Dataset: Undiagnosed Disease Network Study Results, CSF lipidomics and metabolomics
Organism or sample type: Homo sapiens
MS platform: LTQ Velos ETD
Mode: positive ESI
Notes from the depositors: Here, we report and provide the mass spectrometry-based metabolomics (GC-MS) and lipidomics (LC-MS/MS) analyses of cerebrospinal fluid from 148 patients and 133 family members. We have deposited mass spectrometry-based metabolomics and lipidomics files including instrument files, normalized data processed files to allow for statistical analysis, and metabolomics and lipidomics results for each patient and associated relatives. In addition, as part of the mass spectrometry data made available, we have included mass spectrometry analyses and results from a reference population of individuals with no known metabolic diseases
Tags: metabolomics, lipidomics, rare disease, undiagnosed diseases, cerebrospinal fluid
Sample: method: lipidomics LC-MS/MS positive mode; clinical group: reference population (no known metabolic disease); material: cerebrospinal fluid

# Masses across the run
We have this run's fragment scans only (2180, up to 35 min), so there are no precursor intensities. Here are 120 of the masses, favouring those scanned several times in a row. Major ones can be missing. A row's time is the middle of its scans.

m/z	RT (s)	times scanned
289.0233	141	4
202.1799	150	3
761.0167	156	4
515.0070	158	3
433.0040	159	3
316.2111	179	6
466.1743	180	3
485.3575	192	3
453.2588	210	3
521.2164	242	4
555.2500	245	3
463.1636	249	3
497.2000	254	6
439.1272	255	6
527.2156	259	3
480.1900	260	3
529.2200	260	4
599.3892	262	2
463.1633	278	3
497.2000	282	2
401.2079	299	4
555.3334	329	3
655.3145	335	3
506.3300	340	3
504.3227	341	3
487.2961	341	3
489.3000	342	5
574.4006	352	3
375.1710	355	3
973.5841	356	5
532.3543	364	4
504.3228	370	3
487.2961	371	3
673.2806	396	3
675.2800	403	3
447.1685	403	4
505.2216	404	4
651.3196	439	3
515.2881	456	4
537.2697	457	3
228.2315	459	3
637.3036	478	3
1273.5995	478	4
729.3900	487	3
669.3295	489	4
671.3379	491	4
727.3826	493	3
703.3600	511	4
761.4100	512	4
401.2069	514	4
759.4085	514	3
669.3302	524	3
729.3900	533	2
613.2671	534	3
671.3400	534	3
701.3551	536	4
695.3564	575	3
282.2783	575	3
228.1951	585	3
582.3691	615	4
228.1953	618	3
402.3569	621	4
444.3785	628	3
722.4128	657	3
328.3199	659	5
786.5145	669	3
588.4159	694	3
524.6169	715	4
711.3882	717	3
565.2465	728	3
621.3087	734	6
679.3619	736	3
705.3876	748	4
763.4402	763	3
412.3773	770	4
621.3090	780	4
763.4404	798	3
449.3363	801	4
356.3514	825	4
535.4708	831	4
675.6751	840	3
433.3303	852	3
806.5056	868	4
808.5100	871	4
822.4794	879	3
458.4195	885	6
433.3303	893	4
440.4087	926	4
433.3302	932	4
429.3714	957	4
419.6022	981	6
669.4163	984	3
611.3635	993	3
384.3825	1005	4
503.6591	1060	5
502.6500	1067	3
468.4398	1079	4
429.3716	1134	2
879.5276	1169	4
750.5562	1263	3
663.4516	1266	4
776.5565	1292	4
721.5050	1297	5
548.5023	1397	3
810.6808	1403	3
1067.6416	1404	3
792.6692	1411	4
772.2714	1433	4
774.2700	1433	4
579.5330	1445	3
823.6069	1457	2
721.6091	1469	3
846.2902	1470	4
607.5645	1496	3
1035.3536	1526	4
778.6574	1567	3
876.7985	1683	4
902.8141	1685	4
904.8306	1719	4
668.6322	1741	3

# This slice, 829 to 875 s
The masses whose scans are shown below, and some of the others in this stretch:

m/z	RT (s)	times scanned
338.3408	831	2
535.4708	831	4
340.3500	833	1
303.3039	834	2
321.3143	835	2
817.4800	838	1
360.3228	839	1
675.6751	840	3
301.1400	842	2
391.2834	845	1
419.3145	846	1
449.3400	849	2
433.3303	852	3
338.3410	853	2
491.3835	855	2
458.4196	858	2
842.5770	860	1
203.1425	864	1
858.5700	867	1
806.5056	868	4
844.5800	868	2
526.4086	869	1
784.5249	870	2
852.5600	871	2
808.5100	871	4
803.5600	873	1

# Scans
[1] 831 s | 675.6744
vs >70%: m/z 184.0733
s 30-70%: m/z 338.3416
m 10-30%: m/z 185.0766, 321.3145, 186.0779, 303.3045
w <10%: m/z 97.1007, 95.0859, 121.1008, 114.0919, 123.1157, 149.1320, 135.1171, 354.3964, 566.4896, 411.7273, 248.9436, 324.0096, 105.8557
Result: The ion at 338.3416 would be the monomer if this is a proton-bound dimer. Fragments with one fitting formula: 121.1008 C9H13+, 97.1007 C7H13+, 95.0859 C7H11+.

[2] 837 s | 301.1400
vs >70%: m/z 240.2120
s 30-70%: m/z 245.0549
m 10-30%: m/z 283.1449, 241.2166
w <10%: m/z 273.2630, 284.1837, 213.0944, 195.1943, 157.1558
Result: Best ion formula, uncertain: C16H22NaO4+. Another ion of the same compound would help confirm this.

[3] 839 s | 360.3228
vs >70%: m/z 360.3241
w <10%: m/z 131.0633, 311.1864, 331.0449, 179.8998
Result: Best ion formula, uncertain: C22H43NNaO+. Another ion of the same compound would help confirm this.

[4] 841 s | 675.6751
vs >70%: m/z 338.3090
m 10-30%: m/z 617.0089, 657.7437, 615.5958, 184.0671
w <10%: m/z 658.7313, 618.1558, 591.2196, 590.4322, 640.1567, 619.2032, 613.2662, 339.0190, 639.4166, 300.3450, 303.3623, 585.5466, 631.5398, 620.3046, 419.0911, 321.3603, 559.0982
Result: Composition C44H87N2O2+; not identified further. This scan alone may not settle the call.

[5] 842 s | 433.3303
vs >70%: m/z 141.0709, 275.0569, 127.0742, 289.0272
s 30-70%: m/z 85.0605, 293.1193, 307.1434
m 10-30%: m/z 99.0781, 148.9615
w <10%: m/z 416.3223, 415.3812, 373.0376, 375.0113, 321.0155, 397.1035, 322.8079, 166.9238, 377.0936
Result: Best ion formula, uncertain: C27H45O4+. This scan alone may not settle the call. Some main peaks are unassigned, so the spectrum may be mixed.

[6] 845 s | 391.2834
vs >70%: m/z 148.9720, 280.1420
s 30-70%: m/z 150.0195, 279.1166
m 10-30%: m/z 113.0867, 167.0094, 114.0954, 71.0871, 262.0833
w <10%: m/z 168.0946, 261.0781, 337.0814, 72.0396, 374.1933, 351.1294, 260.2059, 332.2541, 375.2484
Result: Best ion formula, uncertain: C24H39O4+. This scan alone may not settle the call. Some main peaks are unassigned, so the spectrum may be mixed.

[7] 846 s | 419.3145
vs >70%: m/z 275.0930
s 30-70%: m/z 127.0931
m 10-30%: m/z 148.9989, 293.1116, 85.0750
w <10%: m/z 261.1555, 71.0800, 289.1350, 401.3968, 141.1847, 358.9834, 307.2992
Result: Best ion formula, uncertain: C26H43O4+. This scan alone may not settle the call. Some main peaks are unassigned, so the spectrum may be mixed.

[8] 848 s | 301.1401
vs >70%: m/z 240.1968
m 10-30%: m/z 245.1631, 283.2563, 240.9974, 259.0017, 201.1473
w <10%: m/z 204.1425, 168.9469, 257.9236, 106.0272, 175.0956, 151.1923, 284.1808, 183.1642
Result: Composition C16H22NaO4+; not identified further. Another ion of the same compound would help confirm this.

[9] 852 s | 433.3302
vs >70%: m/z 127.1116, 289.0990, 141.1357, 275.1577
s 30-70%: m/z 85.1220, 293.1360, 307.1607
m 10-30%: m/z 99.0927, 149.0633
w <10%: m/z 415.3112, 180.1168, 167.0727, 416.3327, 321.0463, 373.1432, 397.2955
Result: Best ion formula, uncertain: C27H45O4+. This scan alone may not settle the call. Some main peaks are unassigned, so the spectrum may be mixed.

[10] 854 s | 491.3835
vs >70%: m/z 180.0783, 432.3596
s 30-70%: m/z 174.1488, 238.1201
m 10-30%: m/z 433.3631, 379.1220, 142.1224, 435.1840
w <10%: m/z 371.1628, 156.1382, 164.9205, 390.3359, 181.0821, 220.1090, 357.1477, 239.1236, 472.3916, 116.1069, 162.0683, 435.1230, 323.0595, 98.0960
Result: Fragments with one fitting formula: 174.1488 C9H20NO2+, 156.1382 C9H18NO+, 142.1224 C8H16NO+. Formula candidates: C29H51N2O4+, score 0.19.

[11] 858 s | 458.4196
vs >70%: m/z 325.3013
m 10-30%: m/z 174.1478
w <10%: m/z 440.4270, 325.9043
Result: Composition C27H56NO4+; not identified further. This scan alone may not settle the call. Some main peaks are unassigned, so the spectrum may be mixed.

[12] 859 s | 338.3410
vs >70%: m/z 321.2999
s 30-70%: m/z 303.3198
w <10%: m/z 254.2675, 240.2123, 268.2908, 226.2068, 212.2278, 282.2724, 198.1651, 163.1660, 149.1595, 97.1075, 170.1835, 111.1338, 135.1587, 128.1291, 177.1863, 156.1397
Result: Best ion formula, uncertain: C22H44NO+. This scan alone may not settle the call.

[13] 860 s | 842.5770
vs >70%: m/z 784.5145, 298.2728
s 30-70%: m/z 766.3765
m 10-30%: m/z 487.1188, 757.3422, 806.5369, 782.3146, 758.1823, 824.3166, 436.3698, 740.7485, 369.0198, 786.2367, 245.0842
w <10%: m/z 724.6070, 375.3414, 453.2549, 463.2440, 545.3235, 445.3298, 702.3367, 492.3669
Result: Best ion formula, uncertain: C50H76N5O6+. Another ion of the same compound would help confirm this.
Annotated peaks: 784.5145 = C47H68N4O6+•; 492.3669 = C29H50NO5+; 445.3298 = C28H45O4+; 436.3698 = C31H48O+•

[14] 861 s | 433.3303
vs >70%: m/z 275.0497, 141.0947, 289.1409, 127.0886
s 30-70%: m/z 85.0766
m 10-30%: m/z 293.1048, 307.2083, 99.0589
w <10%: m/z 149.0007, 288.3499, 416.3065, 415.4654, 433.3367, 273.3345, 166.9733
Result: Best ion formula, uncertain: C27H45O4+. This scan alone may not settle the call. Some main peaks are unassigned, so the spectrum may be mixed.

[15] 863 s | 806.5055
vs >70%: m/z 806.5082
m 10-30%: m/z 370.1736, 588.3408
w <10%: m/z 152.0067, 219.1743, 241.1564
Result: Tentatively CC(C)Cc1cc(Cn2c(=O)n(Cc3cc(CC(C)C)c(O)c(C(C)(C)C)c3)c(=O)n(Cc3cc(CC(C)C)c(O)c(C(C)(C)C)c3)c2=O)cc(C(C)(C)C)c1O or a related isomer (C48H69N3O6, [M+Na]+). Likely class: Benzene and substituted derivatives.
Annotated peaks: 806.5082 = precursor; 370.1736 = C18H25N3NaO4+; 241.1564 = C15H22NaO+; 219.1743 = C15H23O+; 152.0067 = C3H3N3NaO3+

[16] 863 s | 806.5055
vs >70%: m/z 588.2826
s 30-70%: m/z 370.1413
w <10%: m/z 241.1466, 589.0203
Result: Ion C48H69N3NaO6+, likely [M+Na]+ of C48H69N3O6; structure open. Likely class: Benzene and substituted derivatives. This scan alone may not settle the call.
Annotated peaks: 370.1413 = C22H21NNaO3+

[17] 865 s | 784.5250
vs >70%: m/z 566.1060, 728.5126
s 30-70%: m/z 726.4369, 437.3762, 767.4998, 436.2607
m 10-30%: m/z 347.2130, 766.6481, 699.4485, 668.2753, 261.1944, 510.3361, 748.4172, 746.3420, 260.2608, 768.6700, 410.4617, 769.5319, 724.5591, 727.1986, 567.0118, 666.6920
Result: Comes out with scan 15, and the two masses fit one molecule, C48H69N3O6, as [M+Na]+ there and [M+H]+ here. That would make the ion C48H70N3O6+.

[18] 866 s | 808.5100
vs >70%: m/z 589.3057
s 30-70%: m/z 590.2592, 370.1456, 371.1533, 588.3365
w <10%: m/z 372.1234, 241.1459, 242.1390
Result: Best ion formula, uncertain: C48H69N3NaO6+. What was isolated is the M+2 isotope of that ion.

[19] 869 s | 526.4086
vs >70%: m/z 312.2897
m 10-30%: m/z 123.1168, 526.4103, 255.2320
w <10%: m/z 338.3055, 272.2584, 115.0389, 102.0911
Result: Level 4: C30H56NO6+.
Annotated peaks: 526.4103 = precursor; 338.3055 = C21H40NO2+; 312.2897 = C19H38NO2+; 255.2320 = C16H31O2+; 123.1168 = C9H15+

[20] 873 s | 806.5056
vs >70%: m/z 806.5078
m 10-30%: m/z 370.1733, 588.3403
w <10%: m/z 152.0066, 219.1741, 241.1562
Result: Tentatively CC(C)Cc1cc(Cn2c(=O)n(Cc3cc(CC(C)C)c(O)c(C(C)(C)C)c3)c(=O)n(Cc3cc(CC(C)C)c(O)c(C(C)(C)C)c3)c2=O)cc(C(C)(C)C)c1O or a related isomer (C48H69N3O6, [M+Na]+). Likely class: Benzene and substituted derivatives.
Annotated peaks: 806.5078 = precursor; 588.3403 = C33H47N3NaO5+; 370.1733 = C18H25N3NaO4+; 241.1562 = C15H22NaO+; 219.1741 = C15H23O+; 152.0066 = C3H3N3NaO3+

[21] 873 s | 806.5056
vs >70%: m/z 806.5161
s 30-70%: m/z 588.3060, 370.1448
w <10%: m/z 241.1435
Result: Ion C48H69N3NaO6+, likely [M+Na]+ of C48H69N3O6; structure open. Likely class: Benzene and substituted derivatives. This scan alone may not settle the call.
Annotated peaks: 806.5161 = precursor; 241.1435 = C13H21O4+

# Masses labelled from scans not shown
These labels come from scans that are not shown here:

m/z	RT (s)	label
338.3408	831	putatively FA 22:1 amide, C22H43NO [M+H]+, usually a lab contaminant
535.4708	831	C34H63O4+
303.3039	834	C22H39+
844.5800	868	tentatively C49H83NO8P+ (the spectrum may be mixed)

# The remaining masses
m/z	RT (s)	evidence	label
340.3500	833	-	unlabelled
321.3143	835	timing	probably [M+H-NH3]+ of the molecule that gives 338.3408 (putatively FA 22:1 amide), usually a lab contaminant
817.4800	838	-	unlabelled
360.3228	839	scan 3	tentatively C22H43NNaO+
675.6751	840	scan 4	probably C44H87N2O2+
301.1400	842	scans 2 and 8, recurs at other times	tentatively C16H22NaO4+ (perhaps background, or a peak's tail)
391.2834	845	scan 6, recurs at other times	tentatively C24H39O4+ (the spectrum may be mixed) (perhaps background, or a peak's tail)
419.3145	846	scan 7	tentatively C26H43O4+ (the spectrum may be mixed)
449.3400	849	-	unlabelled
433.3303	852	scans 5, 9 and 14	tentatively C27H45O4+ (the spectrum may be mixed)
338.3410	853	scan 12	tentatively C22H44NO+
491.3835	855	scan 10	unlabelled
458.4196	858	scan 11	probably C27H56NO4+ (the spectrum may be mixed)
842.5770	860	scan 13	tentatively C50H76N5O6+
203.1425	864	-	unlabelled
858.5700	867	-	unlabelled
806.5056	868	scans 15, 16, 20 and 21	tentatively CC(C)Cc1cc(Cn2c(=O)n(Cc3cc(CC(C)C)c(O)c(C(C)(C)C)c3)c(=O)n(Cc3cc(CC(C)C)c(O)c(C(C)(C)C)c3)c2=O)cc(C(C)(C)C)c1O or an isomer, C48H69N3O6 [M+Na]+, usually a lab contaminant
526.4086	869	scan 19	C30H56NO6+
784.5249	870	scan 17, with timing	probably [M+H]+ of the molecule that gives 806.5056 (C48H69N3O6), usually a lab contaminant
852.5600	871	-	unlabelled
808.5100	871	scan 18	perhaps an isotope peak of C48H69N3NaO6+
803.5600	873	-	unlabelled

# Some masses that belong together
- At 831 s, 2 masses probably come from one molecule, putatively FA 22:1 amide (C22H43NO), usually a lab contaminant: 338.3408 [M+H]+ and 321.3143 [M+H-NH3]+.
- At 868 s, 2 masses probably come from one molecule, tentatively CC(C)Cc1cc(Cn2c(=O)n(Cc3cc(CC(C)C)c(O)c(C(C)(C)C)c3)c(=O)n(Cc3cc(CC(C)C)c(O)c(C(C)(C)C)c3)c2=O)cc(C(C)(C)C)c1O or an isomer (C48H69N3O6), usually a lab contaminant: 806.5056 [M+Na]+ and 784.5249 [M+H]+.